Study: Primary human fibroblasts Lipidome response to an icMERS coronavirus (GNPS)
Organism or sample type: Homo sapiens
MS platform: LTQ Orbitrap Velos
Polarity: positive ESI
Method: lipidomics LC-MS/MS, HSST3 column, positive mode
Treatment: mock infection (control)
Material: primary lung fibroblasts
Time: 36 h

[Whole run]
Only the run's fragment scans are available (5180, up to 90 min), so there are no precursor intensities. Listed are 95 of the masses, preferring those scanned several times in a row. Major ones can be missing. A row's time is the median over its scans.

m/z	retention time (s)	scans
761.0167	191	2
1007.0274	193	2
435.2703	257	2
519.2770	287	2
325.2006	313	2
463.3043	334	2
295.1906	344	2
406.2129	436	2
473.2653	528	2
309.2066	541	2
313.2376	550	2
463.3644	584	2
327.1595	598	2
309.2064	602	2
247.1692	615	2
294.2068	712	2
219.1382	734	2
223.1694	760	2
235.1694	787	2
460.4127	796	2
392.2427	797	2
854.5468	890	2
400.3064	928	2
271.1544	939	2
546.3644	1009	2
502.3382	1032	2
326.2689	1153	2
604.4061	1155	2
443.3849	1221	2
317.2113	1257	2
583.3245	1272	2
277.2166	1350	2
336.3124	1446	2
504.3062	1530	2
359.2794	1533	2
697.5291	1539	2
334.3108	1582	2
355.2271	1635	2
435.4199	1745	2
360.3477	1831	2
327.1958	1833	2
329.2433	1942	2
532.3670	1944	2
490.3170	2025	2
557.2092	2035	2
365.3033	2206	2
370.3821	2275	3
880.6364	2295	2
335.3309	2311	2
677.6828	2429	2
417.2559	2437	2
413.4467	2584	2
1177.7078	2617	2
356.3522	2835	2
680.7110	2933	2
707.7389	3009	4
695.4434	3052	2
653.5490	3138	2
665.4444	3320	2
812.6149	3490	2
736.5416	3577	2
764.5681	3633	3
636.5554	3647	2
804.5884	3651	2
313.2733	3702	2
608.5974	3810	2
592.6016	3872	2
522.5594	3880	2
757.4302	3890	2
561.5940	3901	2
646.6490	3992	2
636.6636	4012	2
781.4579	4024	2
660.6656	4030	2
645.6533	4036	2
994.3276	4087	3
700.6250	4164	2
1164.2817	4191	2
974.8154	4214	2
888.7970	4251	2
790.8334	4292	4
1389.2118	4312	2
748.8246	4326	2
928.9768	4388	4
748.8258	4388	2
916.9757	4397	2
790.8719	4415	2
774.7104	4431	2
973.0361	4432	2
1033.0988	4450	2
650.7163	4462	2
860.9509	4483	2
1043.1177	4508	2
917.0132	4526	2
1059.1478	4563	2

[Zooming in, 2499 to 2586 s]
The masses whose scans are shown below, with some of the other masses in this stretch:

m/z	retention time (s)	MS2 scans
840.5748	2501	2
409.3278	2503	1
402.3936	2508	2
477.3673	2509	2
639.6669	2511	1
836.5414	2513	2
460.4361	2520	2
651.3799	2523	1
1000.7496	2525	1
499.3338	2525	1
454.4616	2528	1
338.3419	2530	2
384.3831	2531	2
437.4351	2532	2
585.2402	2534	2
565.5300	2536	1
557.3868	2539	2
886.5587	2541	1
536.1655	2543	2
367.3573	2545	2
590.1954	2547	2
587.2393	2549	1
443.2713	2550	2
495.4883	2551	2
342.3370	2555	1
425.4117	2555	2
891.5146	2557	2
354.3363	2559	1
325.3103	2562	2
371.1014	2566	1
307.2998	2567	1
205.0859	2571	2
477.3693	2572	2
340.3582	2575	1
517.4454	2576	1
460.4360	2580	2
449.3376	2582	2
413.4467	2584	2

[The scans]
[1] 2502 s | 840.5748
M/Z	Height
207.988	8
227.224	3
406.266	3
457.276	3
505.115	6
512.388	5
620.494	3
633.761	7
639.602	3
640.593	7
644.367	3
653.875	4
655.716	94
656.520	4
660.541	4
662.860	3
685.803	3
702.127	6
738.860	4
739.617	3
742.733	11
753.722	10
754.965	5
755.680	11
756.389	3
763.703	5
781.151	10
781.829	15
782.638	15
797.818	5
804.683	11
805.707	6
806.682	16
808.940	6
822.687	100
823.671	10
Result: Tentative composition C46H83NO10P+. Some main peaks are unassigned, so the spectrum may be mixed.

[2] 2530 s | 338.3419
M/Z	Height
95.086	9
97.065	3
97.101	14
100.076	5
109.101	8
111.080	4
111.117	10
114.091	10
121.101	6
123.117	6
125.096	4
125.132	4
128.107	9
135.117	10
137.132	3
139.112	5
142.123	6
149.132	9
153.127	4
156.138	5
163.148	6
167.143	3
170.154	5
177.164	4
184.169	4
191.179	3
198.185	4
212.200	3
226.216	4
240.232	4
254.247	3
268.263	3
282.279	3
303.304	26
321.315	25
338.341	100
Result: Ion C22H44NO+, likely [M+H]+ of C22H43NO; structure open. Class: Fatty Acyls.
Annotated peaks: m/z 338.341 C22H44NO+ (precursor) | m/z 321.315 C22H41O+ | m/z 303.304 C22H39+ | m/z 282.279 C18H36NO+ | m/z 268.263 C17H34NO+ | m/z 254.247 C16H32NO+ | m/z 240.232 C15H30NO+ | m/z 226.216 C14H28NO+ | m/z 212.200 C13H26NO+ | m/z 198.185 C12H24NO+ | m/z 184.169 C11H22NO+ | m/z 177.164 C13H21+ | m/z 170.154 C10H20NO+ | m/z 167.143 C11H19O+ | m/z 163.148 C12H19+ | m/z 156.138 C9H18NO+ | m/z 153.127 C10H17O+ | m/z 149.132 C11H17+ | m/z 142.123 C8H16NO+ | m/z 139.112 C9H15O+ | m/z 137.132 C10H17+ | m/z 135.117 C10H15+ | m/z 128.107 C7H14NO+ | m/z 125.132 C9H17+ | m/z 125.096 C8H13O+ | m/z 123.117 C9H15+ | m/z 121.101 C9H13+ | m/z 114.091 C6H12NO+ | m/z 111.117 C8H15+ | m/z 111.080 C7H11O+ | m/z 109.101 C8H13+ | m/z 100.076 C5H10NO+ | m/z 97.101 C7H13+ | m/z 97.065 C6H9O+ | m/z 95.086 C7H11+

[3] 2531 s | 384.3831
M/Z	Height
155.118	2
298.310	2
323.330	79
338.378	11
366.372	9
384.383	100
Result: Ion C24H50NO2+, likely [M+H]+ of C24H49NO2; structure open.
Annotated peaks: m/z 384.383 C24H50NO2+ (precursor) | m/z 366.372 C24H48NO+ | m/z 338.378 C23H48N+ | m/z 323.330 C22H43O+
Ranked candidates for C24H49NO2 [M+H]+: NAE 22:0, CCCCCCCCCCCCCCCCCCCCCC(=O)NCCO 0.29 | not listed 0.71

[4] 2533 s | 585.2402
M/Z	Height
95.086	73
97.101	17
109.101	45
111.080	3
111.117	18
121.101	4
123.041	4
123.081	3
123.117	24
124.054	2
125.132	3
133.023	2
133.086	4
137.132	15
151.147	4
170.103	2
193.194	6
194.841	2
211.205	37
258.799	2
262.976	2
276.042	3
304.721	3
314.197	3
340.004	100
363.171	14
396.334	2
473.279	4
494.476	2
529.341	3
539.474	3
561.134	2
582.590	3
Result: Small ions: 137.132 C10H17+, 123.117 C9H15+, 111.117 C8H15+, 109.101 C8H13+, 97.101 C7H13+, 95.086 C7H11+.

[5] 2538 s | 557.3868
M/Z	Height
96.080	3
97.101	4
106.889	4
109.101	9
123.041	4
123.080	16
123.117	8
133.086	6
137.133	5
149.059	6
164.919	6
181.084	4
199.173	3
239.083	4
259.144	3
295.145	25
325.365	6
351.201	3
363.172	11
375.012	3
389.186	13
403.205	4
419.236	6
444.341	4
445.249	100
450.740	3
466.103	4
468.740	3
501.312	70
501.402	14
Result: Small ions: 123.117 C9H15+, 109.101 C8H13+.

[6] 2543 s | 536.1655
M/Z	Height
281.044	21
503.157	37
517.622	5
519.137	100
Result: Likely siloxane background ion. This scan alone may not settle the call.

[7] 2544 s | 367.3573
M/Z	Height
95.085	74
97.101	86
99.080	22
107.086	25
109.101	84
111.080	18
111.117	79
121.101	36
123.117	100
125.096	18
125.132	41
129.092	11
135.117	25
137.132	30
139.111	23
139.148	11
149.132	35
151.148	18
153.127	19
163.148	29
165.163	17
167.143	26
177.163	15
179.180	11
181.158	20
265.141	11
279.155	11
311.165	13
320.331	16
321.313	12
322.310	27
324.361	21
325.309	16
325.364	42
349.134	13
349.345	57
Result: Lipid FA 24:1 (C24H46O2, [M+H]+); chains and positions are not fixed.
Annotated peaks: m/z 349.345 C24H45O+ | m/z 325.309 C21H41O2+ | m/z 321.313 C22H41O+ | m/z 181.158 C12H21O+ | m/z 179.180 C13H23+ | m/z 177.163 C13H21+ | m/z 167.143 C11H19O+ | m/z 165.163 C12H21+ | m/z 163.148 C12H19+ | m/z 153.127 C10H17O+ | m/z 151.148 C11H19+ | m/z 149.132 C11H17+ | m/z 139.148 C10H19+ | m/z 139.111 C9H15O+ | m/z 137.132 C10H17+ | m/z 135.117 C10H15+ | m/z 129.092 C7H13O2+ | m/z 125.132 C9H17+ | m/z 125.096 C8H13O+ | m/z 123.117 C9H15+ | m/z 121.101 C9H13+ | m/z 111.117 C8H15+ | m/z 111.080 C7H11O+ | m/z 109.101 C8H13+ | m/z 107.086 C8H11+ | m/z 99.080 C6H11O+ | m/z 97.101 C7H13+ | m/z 95.085 C7H11+

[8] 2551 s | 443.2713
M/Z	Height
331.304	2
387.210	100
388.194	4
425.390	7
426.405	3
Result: Tentative formulas, best first: C28H40ClO2+, score 0.12. Precursor loses C4H8 to 387.210.

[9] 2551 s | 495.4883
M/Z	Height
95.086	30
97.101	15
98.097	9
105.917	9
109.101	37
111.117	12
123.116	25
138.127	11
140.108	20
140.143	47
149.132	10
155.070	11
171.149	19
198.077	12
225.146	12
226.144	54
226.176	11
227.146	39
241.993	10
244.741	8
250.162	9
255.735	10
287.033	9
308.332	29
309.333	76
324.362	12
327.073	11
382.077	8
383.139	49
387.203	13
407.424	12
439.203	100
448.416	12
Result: Small ions: 140.143 C9H18N+, 140.108 C8H14NO+, 138.127 C9H16N+, 123.116 C9H15+, 111.117 C8H15+, 109.101 C8H13+, 98.097 C6H12N+, 97.101 C7H13+, 95.086 C7H11+.

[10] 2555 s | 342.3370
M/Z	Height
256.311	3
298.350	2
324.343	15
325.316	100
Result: Tentative composition C21H44NO2+. Some main peaks are unassigned, so the spectrum may be mixed.

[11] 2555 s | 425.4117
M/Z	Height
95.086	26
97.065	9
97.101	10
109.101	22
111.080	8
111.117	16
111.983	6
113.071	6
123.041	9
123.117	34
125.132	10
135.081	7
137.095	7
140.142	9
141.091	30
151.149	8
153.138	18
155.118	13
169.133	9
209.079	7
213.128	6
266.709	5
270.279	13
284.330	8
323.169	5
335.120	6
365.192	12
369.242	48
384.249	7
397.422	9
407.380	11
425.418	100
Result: Small ions: 151.149 C11H19+, 140.142 C9H18N+, 125.132 C9H17+, 123.117 C9H15+, 113.071 C5H9N2O+, 111.117 C8H15+, 109.101 C8H13+, 97.101 C7H13+, 95.086 C7H11+.

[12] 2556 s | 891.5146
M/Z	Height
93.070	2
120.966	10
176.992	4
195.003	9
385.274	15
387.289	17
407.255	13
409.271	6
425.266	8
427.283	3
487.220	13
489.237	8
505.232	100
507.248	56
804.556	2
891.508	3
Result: Ion C50H77NaO10P+, likely [M+Na]+ of C50H77O10P; structure open. Class: Glycerophospholipids.
Annotated peaks: m/z 891.508 C50H77NaO10P+ (precursor) | m/z 195.003 C3H9NaO6P+ | m/z 176.992 C3H7NaO5P+

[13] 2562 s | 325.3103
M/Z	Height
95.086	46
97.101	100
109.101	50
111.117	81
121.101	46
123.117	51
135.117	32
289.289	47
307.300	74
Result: Ion C21H41O2+, likely [M+H]+ of C21H40O2; structure open.
Annotated peaks: m/z 307.300 C21H39O+ | m/z 289.289 C21H37+ | m/z 135.117 C10H15+ | m/z 123.117 C9H15+ | m/z 121.101 C9H13+ | m/z 111.117 C8H15+ | m/z 109.101 C8H13+ | m/z 97.101 C7H13+ | m/z 95.086 C7H11+

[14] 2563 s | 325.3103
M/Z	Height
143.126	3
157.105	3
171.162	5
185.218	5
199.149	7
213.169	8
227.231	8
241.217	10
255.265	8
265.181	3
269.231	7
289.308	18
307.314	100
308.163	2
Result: The ion is C21H41O2+. This scan alone may not settle the call. Some main peaks are unassigned, so the spectrum may be mixed.

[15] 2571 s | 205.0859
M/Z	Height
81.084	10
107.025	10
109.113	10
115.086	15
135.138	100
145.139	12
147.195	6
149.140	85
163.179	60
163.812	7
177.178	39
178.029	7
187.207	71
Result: The ion is C12H13O3+. This scan alone may not settle the call. Some main peaks are unassigned, so the spectrum may be mixed.

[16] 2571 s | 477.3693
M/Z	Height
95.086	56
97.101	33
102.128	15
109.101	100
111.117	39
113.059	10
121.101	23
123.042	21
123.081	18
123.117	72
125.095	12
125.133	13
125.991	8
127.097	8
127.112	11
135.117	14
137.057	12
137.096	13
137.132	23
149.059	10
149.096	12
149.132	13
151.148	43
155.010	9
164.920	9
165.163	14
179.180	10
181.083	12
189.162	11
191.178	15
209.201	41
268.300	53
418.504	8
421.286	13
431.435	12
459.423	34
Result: Tentative formulas, best first: C28H49N2O4+, score 0.57. The first would be C28H48N2O4 as [M+H]+. Assuming C28H49N2O4+: fragments: 268.300 C18H38N+, 209.201 C13H25N2+, 191.178 C14H23+, 179.180 C13H23+, 165.163 C12H21+, 151.148 C11H19+, 149.132 C11H17+, 149.096 C10H13O+, 149.059 C9H9O2+, 137.132 C10H17+, 137.096 C9H13O+, 137.057 C3H9N2O4+, 135.117 C10H15+, 127.112 C8H15O+, 125.133 C9H17+, 125.095 C8H13O+, 123.117 C9H15+, 123.081 C8H11O+, 121.101 C9H13+, 113.059 C6H9O2+, 111.117 C8H15+, 109.101 C8H13+, 102.128 C6H16N+, 97.101 C7H13+, 95.086 C7H11+.

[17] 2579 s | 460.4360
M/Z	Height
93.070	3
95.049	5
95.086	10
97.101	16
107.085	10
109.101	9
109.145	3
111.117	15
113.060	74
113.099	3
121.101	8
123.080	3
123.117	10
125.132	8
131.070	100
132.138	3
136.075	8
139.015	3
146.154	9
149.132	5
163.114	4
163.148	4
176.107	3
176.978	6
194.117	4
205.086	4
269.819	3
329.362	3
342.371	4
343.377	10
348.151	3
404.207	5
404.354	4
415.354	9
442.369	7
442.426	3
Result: Tentative formulas, best first: C27H58NO4+, score 0.88. The first would be C27H57NO4 as [M+H]+. Assuming C27H58NO4+: fragments: 342.371 C22H48NO+, 149.132 C11H17+, 146.154 C8H20NO+, 131.070 C6H11O3+, 125.132 C9H17+, 123.117 C9H15+, 121.101 C9H13+, 113.060 C6H9O2+, 111.117 C8H15+, 109.101 C8H13+, 107.085 C8H11+, 97.101 C7H13+, 95.086 C7H11+, 95.049 C6H7O+.

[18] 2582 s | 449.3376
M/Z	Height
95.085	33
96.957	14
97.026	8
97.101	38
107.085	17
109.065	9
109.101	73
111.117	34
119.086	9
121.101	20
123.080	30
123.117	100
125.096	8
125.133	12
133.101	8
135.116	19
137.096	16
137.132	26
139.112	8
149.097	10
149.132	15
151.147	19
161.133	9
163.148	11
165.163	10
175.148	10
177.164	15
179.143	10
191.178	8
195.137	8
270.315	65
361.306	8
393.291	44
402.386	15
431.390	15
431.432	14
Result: Tentative formulas, best first: C26H45N2O4+, score 0.59. The first would be C26H44N2O4 as [M+H]+. Assuming C26H45N2O4+: fragment formulas: 361.306 C19H41N2O4+, 270.315 C18H40N+, 195.137 C12H19O2+, 179.143 C12H19O+, 177.164 C13H21+, 175.148 C13H19+, 165.163 C12H21+, 163.148 C12H19+, 161.133 C12H17+, 151.147 C11H19+, 149.132 C11H17+, 149.097 C10H13O+, 139.112 C9H15O+, 137.132 C10H17+, 137.096 C9H13O+, 135.116 C10H15+, 133.101 C10H13+, 125.133 C9H17+, 125.096 C8H13O+, 123.117 C9H15+, 123.080 C8H11O+, 121.101 C9H13+, 119.086 C9H11+, 111.117 C8H15+, 109.101 C8H13+, 109.065 C7H9O+, 107.085 C8H11+, 97.101 C7H13+, 95.085 C7H11+.

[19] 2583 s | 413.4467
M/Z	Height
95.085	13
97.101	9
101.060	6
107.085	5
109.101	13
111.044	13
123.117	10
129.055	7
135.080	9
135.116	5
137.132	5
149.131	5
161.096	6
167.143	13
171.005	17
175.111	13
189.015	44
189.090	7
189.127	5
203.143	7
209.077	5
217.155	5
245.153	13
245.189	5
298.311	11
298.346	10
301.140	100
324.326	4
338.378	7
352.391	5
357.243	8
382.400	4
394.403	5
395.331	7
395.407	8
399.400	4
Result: Small ions: 137.132 C10H17+, 135.116 C10H15+, 123.117 C9H15+, 109.101 C8H13+, 97.101 C7H13+, 95.085 C7H11+.

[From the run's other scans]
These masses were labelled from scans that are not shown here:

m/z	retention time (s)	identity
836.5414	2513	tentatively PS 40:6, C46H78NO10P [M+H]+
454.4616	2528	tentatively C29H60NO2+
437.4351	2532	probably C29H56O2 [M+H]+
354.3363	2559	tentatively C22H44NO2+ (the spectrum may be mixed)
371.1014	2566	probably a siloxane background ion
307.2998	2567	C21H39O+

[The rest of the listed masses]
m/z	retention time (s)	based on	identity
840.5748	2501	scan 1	tentatively C46H83NO10P+ (the spectrum may be mixed)
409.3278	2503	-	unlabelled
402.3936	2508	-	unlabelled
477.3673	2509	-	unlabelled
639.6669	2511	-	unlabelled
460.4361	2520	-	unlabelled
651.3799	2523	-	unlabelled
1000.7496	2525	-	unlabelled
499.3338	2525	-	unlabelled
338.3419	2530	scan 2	probably C22H43NO [M+H]+
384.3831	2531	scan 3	probably C24H49NO2 [M+H]+
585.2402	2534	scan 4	unlabelled
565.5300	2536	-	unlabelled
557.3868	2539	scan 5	unlabelled
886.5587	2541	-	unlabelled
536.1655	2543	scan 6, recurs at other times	probably a siloxane background ion (perhaps background, or a peak's tail)
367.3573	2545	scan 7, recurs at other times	FA 24:1, C24H46O2 [M+H]+ (perhaps background, or a peak's tail)
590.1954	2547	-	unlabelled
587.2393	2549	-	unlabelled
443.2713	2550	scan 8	unlabelled
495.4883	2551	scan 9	unlabelled
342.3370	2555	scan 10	tentatively C21H44NO2+ (the spectrum may be mixed)
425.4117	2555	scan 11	unlabelled
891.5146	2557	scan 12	probably C50H77O10P [M+Na]+
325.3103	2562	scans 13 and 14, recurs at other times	probably C21H40O2 [M+H]+ (perhaps background, or a peak's tail)
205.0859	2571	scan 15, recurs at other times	probably C12H13O3+ (the spectrum may be mixed) (perhaps background, or a peak's tail)
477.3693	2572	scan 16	unlabelled
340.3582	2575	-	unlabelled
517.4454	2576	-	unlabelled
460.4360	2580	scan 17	unlabelled
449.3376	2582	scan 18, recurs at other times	unlabelled (perhaps background, or a peak's tail)
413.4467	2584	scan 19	unlabelled